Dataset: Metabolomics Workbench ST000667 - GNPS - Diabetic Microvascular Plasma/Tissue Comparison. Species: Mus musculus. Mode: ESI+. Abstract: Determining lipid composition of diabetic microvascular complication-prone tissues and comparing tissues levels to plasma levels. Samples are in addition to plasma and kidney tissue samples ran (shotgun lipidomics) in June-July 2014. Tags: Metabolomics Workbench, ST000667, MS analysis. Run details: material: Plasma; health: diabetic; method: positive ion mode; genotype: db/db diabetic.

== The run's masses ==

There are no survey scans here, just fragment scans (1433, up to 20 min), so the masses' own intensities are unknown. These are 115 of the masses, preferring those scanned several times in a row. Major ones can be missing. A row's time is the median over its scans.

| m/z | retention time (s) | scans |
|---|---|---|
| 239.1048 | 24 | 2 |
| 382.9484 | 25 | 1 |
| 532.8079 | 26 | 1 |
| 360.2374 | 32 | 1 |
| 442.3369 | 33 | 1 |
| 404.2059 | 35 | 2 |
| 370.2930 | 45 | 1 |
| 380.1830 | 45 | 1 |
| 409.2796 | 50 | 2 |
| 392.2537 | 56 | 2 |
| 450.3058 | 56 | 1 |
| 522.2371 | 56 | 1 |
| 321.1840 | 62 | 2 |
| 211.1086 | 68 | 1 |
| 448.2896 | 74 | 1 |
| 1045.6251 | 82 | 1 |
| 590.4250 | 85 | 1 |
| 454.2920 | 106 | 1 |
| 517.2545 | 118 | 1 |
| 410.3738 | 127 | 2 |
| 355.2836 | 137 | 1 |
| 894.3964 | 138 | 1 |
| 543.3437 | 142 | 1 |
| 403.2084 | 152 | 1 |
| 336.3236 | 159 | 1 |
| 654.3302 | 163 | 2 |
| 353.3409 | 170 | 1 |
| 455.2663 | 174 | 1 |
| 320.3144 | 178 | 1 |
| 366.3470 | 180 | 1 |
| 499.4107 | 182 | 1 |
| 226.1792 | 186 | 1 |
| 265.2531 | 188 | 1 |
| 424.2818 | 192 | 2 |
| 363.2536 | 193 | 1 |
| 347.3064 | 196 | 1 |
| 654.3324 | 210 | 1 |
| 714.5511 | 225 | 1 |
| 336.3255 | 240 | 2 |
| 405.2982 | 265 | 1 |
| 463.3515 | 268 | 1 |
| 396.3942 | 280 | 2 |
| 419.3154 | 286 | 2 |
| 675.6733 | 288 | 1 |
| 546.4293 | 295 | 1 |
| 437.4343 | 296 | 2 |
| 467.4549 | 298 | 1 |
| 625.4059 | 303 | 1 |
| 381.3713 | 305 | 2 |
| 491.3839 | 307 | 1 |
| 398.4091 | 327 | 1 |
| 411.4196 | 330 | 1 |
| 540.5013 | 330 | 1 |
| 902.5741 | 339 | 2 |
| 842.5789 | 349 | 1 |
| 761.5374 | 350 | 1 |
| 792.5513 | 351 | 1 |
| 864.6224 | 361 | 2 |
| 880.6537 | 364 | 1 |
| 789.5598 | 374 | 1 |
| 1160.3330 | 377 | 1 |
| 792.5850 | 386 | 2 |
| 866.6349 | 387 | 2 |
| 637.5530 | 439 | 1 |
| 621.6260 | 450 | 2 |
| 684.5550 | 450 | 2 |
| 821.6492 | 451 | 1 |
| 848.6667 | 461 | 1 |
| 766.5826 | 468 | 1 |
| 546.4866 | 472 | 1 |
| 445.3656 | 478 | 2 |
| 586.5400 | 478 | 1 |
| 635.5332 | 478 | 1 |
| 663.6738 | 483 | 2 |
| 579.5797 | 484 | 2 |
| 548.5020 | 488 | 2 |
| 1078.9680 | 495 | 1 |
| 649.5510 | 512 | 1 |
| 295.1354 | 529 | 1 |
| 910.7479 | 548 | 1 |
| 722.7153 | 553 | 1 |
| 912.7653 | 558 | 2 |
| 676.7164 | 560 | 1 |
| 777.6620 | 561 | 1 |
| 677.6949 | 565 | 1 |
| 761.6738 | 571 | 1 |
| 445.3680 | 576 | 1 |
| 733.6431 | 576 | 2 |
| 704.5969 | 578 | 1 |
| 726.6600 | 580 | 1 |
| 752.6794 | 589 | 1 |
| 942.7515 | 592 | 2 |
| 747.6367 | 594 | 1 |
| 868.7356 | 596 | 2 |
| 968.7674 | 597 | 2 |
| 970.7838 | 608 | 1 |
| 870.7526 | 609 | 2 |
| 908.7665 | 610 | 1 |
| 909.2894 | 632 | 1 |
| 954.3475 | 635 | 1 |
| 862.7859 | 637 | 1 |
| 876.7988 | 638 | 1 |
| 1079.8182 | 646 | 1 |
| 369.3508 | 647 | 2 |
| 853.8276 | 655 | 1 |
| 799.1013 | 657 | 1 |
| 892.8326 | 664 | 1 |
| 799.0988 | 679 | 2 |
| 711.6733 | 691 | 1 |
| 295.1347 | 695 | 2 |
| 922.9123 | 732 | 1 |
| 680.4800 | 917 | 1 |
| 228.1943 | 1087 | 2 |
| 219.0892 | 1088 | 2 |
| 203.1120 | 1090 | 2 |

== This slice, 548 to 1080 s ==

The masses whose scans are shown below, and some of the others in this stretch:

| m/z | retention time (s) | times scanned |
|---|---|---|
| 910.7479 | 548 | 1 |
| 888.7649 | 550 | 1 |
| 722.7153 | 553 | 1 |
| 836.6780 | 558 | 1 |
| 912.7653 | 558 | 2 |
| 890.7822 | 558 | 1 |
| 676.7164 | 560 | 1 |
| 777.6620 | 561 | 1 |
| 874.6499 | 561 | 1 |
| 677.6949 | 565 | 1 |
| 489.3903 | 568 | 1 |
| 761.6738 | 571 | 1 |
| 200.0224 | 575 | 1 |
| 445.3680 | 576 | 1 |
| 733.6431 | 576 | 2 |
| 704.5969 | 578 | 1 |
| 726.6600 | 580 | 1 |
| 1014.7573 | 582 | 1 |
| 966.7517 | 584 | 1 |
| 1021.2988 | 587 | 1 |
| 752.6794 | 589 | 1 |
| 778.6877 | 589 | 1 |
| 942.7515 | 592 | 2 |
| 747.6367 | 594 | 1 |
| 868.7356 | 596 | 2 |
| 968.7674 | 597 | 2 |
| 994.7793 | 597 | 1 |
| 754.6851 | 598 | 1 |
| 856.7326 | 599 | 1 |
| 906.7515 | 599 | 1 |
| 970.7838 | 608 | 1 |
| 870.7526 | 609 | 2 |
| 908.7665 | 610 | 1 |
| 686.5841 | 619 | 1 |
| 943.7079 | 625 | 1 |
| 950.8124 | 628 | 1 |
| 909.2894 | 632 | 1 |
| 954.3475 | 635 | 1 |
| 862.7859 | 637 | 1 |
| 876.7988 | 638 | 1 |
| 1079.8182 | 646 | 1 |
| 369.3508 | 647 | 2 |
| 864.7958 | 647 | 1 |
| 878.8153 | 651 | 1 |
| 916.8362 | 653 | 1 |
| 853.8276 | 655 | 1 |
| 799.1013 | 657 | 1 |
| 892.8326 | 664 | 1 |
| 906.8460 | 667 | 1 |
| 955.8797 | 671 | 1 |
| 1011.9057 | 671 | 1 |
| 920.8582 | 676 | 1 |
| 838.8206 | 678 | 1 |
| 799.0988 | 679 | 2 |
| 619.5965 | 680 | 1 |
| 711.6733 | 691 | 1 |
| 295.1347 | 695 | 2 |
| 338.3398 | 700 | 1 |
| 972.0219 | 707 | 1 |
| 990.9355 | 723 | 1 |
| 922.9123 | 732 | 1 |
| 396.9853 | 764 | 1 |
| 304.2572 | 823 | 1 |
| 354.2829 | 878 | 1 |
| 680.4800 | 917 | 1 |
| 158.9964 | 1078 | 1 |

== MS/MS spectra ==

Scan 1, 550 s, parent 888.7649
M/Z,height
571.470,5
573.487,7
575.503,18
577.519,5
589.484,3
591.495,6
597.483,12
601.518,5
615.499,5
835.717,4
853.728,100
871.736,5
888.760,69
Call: Ion C55H102NO7+, likely [M+NH4]+ of C55H98O7; structure open. (p = 0.99). Likely class: Glycerolipids.
Assigned peaks: 571.470 C37H63O4+; 573.487 C37H65O4+; 575.503 C37H67O4+; 577.519 C37H69O4+; 591.495 C37H67O5+; 601.518 C39H69O4+; 615.499 C39H67O5+; 835.717 C55H95O5+; 853.728 C55H97O6+; 871.736 C55H99O7+; 888.760 C55H102NO7+ (precursor)

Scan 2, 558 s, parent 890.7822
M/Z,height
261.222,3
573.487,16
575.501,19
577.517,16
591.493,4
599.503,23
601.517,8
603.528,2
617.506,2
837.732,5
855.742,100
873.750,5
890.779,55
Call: Ion C55H104NO7+, likely [M+NH4]+ of C55H100O7; structure open. (p = 0.99). Likely class: Glycerolipids.
Assigned peaks: 573.487 C37H65O4+; 575.501 C37H67O4+; 577.517 C37H69O4+; 601.517 C39H69O4+; 837.732 C55H97O5+; 855.742 C55H99O6+; 873.750 C55H101O7+; 890.779 C55H104NO7+ (precursor)

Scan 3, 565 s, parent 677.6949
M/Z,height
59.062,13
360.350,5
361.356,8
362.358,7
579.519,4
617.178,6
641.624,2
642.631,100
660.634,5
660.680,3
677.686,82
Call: Likely inorganic or metal-containing ion. (p = 0.80)

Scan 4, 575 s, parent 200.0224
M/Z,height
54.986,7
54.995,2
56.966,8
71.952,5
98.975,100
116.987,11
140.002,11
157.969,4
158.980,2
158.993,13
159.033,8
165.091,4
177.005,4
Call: Likely calcium adduct ion: CaC6H10NO4+. (p = 0.80)

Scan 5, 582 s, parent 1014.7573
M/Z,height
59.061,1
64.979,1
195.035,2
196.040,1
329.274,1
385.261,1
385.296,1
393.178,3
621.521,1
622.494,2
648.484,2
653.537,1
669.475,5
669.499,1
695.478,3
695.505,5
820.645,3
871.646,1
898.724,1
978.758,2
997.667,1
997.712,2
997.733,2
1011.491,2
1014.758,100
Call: Mass differences fit NH3 to 997.733. By mass alone: 59.061 C2H7N2+.

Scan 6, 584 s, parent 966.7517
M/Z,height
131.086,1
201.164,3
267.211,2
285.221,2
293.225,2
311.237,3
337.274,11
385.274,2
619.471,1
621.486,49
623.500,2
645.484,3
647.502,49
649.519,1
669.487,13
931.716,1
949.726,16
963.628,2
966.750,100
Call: triacylglycerol; TG 60:13; C63H96O6; [M+NH4]+. Sum composition; the individual chains are not resolved.
Assigned peaks: 201.164 C15H21+; 267.211 C20H27+; 285.221 C20H29O+; 311.237 C22H31O+; 337.274 C21H37O3+; 385.274 C25H37O3+; 621.486 C41H65O4+; 647.502 C43H67O4+; 669.487 C45H65O4+; 949.726 C63H97O6+; 966.750 C63H100NO6+ (precursor)

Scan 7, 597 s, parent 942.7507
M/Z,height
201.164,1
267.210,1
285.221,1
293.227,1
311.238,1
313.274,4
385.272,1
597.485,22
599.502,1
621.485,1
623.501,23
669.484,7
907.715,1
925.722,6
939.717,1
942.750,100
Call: triacylglycerol; TG 58:11; C61H96O6; [M+NH4]+. Sum composition; the individual chains are not resolved.
Assigned peaks: 201.164 C15H21+; 267.210 C20H27+; 285.221 C20H29O+; 311.238 C22H31O+; 313.274 C19H37O3+; 597.485 C39H65O4+; 623.501 C41H67O4+; 669.484 C45H65O4+; 925.722 C61H97O6+; 942.750 C61H100NO6+ (precursor)

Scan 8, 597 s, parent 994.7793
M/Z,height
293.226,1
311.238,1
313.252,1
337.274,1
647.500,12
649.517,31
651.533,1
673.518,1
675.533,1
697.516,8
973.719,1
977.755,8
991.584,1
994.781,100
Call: [M+NH4]+ of TG 62:13, C65H100O6 (rule-based lipid annotation). Sum composition; the individual chains are not resolved.
Assigned peaks: 311.238 C22H31O+; 337.274 C21H37O3+; 647.500 C43H67O4+; 649.517 C43H69O4+; 697.516 C47H69O4+; 977.755 C65H101O6+; 994.781 C65H104NO6+ (precursor)

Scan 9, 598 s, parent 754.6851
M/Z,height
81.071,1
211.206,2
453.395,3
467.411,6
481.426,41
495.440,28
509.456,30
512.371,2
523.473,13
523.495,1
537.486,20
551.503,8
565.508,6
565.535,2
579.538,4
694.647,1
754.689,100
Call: Tentative composition C46H92NO6+.
Assigned peaks: 211.206 C14H27O+; 453.395 C28H53O4+; 467.411 C29H55O4+; 481.426 C30H57O4+; 495.440 C31H59O4+; 509.456 C32H61O4+; 523.473 C33H63O4+; 537.486 C34H65O4+; 551.503 C35H67O4+; 579.538 C37H71O4+; 754.689 C46H92NO6+ (precursor)

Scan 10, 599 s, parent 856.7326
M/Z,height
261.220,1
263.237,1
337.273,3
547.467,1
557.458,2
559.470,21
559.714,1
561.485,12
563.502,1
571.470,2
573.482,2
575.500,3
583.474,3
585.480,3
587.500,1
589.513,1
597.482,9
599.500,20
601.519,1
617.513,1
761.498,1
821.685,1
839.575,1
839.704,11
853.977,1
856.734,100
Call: Ion formula C54H98NO6+; adduct and structure open. (p = 1.00). Likely class: Glycerolipids.
Assigned peaks: 261.220 C18H29O+; 337.273 C21H37O3+; 557.458 C36H61O4+; 559.470 C36H63O4+; 561.485 C36H65O4+; 571.470 C37H63O4+; 575.500 C37H67O4+; 583.474 C38H63O4+; 587.500 C38H67O4+; 599.500 C39H67O4+; 601.519 C39H69O4+; 617.513 C39H69O5+; 856.734 C54H98NO6+ (precursor)

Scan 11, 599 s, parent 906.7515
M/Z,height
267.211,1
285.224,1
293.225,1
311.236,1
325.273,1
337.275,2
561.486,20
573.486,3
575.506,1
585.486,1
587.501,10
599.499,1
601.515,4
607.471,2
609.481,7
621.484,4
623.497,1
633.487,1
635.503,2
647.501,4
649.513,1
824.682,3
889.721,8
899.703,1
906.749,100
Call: Level 3: TG 55:8 | C58H96O6 | [M+NH4]+.
Assigned peaks: 311.236 C22H31O+; 337.275 C21H37O3+; 561.486 C36H65O4+; 573.486 C37H65O4+; 585.486 C38H65O4+; 587.501 C38H67O4+; 601.515 C39H69O4+; 607.471 C40H63O4+; 621.484 C41H65O4+; 633.487 C42H65O4+; 635.503 C42H67O4+; 647.501 C43H67O4+; 906.749 C58H100NO6+ (precursor)

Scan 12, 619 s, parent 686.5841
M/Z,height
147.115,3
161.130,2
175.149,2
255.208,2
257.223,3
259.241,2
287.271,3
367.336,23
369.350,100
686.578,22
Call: Lipid: CE 20:6 (C47H72O2, [M+NH4]+).
Assigned peaks: 367.336 C27H43+; 369.350 C27H45+

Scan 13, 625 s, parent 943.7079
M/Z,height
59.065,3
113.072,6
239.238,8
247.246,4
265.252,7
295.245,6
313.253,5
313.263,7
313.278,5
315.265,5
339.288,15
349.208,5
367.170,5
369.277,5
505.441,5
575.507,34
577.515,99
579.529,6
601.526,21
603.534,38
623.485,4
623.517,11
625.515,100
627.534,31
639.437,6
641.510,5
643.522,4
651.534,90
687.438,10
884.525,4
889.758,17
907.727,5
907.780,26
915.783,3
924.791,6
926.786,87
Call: Tentative composition C59H100KO6+.
Assigned peaks: 239.238 C16H31O+; 265.252 C18H33O+; 313.253 C22H33O+; 339.288 C21H39O3+; 575.507 C37H67O4+; 577.515 C39H70K+; 579.529 C39H72K+; 603.534 C39H71O4+; 623.517 C40H72KO2+; 627.534 C41H71O4+; 639.437 C38H64KO5+; 687.438 C42H64KO5+

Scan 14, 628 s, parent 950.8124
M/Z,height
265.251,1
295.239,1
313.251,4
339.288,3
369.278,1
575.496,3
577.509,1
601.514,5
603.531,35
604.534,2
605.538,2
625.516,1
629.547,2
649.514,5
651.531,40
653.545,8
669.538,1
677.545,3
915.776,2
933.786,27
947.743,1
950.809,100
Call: triacylglycerol; TG 58:7; C61H104O6; [M+NH4]+. Sum composition; the individual chains are not resolved.
Assigned peaks: 339.288 C21H39O3+; 629.547 C41H73O4+; 651.531 C43H71O4+; 915.776 C61H103O5+; 933.786 C61H105O6+; 950.809 C61H108NO6+ (precursor)

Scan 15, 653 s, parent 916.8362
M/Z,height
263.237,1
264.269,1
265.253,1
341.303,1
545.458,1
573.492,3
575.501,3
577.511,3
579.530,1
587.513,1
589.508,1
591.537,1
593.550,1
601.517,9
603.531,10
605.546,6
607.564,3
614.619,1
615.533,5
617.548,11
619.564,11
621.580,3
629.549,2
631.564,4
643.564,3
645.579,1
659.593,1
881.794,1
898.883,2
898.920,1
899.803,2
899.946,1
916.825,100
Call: Tentative composition C58H110NO6+.
Assigned peaks: 263.237 C18H31O+; 264.269 C18H34N+; 265.253 C18H33O+; 341.303 C21H41O3+; 545.458 C35H61O4+; 575.501 C37H67O4+; 591.537 C38H71O4+; 593.550 C38H73O4+; 601.517 C39H69O4+; 603.531 C39H71O4+; 607.564 C39H75O4+; 615.533 C40H71O4+; 617.548 C40H73O4+; 619.564 C40H75O4+; 621.580 C40H77O4+; 629.549 C41H73O4+; 631.564 C41H75O4+; 643.564 C42H75O4+; 645.579 C42H77O4+; 659.593 C43H79O4+; 881.794 C58H105O5+; 899.803 C58H107O6+; 916.825 C58H110NO6+ (precursor)

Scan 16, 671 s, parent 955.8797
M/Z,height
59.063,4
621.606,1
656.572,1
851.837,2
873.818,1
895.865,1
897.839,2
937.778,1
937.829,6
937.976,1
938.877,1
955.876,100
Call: Tentative composition C61H115N2O5+. This ion alone may not settle the call.

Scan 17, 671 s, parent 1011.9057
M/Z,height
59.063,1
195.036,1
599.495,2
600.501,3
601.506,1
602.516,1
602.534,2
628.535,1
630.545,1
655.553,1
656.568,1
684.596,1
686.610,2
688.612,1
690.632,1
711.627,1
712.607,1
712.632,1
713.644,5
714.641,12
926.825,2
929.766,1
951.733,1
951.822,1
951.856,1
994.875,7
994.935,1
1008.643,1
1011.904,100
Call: Tentative composition C65H120NO6+. The selected precursor is its M+1 isotope peak. (p = 0.71)

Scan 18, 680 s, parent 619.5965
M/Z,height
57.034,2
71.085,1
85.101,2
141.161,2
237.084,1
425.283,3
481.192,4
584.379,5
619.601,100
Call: By mass alone: 85.101 C6H13+, 71.085 C5H11+, 57.034 C3H5O+.

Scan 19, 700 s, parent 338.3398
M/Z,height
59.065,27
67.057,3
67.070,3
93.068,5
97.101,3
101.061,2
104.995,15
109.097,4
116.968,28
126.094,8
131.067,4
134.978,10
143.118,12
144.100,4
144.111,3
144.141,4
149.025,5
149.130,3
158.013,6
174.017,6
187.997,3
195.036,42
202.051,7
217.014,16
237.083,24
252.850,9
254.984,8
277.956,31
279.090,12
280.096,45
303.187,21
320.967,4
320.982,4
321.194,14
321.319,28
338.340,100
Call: By mass alone: 97.101 C7H13+.

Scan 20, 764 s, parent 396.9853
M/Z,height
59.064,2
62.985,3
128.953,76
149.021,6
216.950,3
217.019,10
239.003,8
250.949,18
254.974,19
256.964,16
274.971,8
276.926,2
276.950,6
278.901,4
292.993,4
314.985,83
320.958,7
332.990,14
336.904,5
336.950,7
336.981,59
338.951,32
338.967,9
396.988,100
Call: Likely inorganic or metal-containing ion. (p = 0.80)

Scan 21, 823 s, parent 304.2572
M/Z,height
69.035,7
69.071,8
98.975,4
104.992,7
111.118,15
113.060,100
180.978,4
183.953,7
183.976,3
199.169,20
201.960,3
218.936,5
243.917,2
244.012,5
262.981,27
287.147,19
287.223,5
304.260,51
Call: No annotation.

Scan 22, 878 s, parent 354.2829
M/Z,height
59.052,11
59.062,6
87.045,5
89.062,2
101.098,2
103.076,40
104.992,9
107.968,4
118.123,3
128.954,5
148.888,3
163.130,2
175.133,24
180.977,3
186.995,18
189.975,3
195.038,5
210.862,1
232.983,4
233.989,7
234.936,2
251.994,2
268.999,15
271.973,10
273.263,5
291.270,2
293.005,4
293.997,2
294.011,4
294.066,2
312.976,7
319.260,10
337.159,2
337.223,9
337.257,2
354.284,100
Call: By mass alone: 118.123 C6H16NO+, 103.076 C5H11O2+.

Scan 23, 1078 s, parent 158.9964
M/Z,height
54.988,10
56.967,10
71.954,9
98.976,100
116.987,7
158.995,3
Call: Likely inorganic or metal-containing ion. (p = 0.80)

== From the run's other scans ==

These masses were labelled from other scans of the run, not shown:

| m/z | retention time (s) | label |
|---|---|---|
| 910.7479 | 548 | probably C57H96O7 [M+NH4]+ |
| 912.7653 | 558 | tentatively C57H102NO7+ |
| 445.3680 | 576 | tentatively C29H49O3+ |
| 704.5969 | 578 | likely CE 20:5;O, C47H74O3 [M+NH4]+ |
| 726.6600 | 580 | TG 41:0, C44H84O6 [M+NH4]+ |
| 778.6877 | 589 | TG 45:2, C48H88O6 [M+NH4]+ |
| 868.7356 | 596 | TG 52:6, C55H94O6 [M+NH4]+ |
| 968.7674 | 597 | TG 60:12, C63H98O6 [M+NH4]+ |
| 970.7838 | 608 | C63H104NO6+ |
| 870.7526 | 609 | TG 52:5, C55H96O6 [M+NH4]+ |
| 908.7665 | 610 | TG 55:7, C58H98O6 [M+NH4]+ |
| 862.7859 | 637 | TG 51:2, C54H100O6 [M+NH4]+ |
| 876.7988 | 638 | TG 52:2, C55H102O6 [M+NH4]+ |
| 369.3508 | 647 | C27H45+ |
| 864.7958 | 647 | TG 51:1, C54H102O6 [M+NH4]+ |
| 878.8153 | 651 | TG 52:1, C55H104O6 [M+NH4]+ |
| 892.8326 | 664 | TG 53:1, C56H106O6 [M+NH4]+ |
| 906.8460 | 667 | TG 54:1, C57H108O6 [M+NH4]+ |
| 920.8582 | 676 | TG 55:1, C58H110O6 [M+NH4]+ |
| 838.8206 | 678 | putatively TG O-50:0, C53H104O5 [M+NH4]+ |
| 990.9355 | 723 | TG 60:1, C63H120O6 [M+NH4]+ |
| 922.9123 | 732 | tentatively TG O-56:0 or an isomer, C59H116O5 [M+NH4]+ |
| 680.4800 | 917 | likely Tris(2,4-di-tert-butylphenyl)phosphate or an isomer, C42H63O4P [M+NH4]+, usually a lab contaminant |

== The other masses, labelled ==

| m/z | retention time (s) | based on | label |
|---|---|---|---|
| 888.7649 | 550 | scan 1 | probably C55H98O7 [M+NH4]+ |
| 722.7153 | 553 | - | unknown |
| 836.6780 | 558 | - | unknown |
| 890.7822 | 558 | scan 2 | probably C55H100O7 [M+NH4]+ |
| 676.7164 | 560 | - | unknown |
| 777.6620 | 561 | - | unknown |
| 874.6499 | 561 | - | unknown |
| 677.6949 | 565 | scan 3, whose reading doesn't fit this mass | unknown |
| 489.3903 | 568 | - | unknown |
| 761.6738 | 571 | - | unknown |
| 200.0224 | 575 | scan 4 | probably a calcium adduct ion |
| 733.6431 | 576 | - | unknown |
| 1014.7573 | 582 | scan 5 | unknown |
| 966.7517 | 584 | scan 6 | TG 60:13, C63H96O6 [M+NH4]+ |
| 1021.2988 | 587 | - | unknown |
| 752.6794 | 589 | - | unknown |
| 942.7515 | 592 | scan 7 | TG 58:11, C61H96O6 [M+NH4]+ |
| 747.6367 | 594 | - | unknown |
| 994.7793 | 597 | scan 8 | TG 62:13, C65H100O6 [M+NH4]+ |
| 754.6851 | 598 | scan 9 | tentatively C46H92NO6+ |
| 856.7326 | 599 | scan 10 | C54H98NO6+ |
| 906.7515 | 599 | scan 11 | TG 55:8, C58H96O6 [M+NH4]+ |
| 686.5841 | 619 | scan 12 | CE 20:6, C47H72O2 [M+NH4]+ |
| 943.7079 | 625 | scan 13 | tentatively C59H100KO6+ |
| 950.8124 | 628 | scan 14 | TG 58:7, C61H104O6 [M+NH4]+ |
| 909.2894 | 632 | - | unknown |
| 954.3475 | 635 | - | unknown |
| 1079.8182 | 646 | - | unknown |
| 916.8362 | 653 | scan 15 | tentatively C58H110NO6+ |
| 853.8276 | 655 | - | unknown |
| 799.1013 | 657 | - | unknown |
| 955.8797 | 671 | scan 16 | tentatively C61H115N2O5+ |
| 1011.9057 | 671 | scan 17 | perhaps an isotope peak of C65H120NO6+ |
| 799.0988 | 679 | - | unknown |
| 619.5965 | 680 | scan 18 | unknown |
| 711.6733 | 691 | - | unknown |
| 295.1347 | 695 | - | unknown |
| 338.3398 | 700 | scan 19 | unknown |
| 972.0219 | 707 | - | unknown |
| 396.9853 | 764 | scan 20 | probably an inorganic or metal-containing ion |
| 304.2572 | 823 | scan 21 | unknown |
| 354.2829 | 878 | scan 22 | unknown |
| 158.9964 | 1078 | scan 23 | probably an inorganic or metal-containing ion |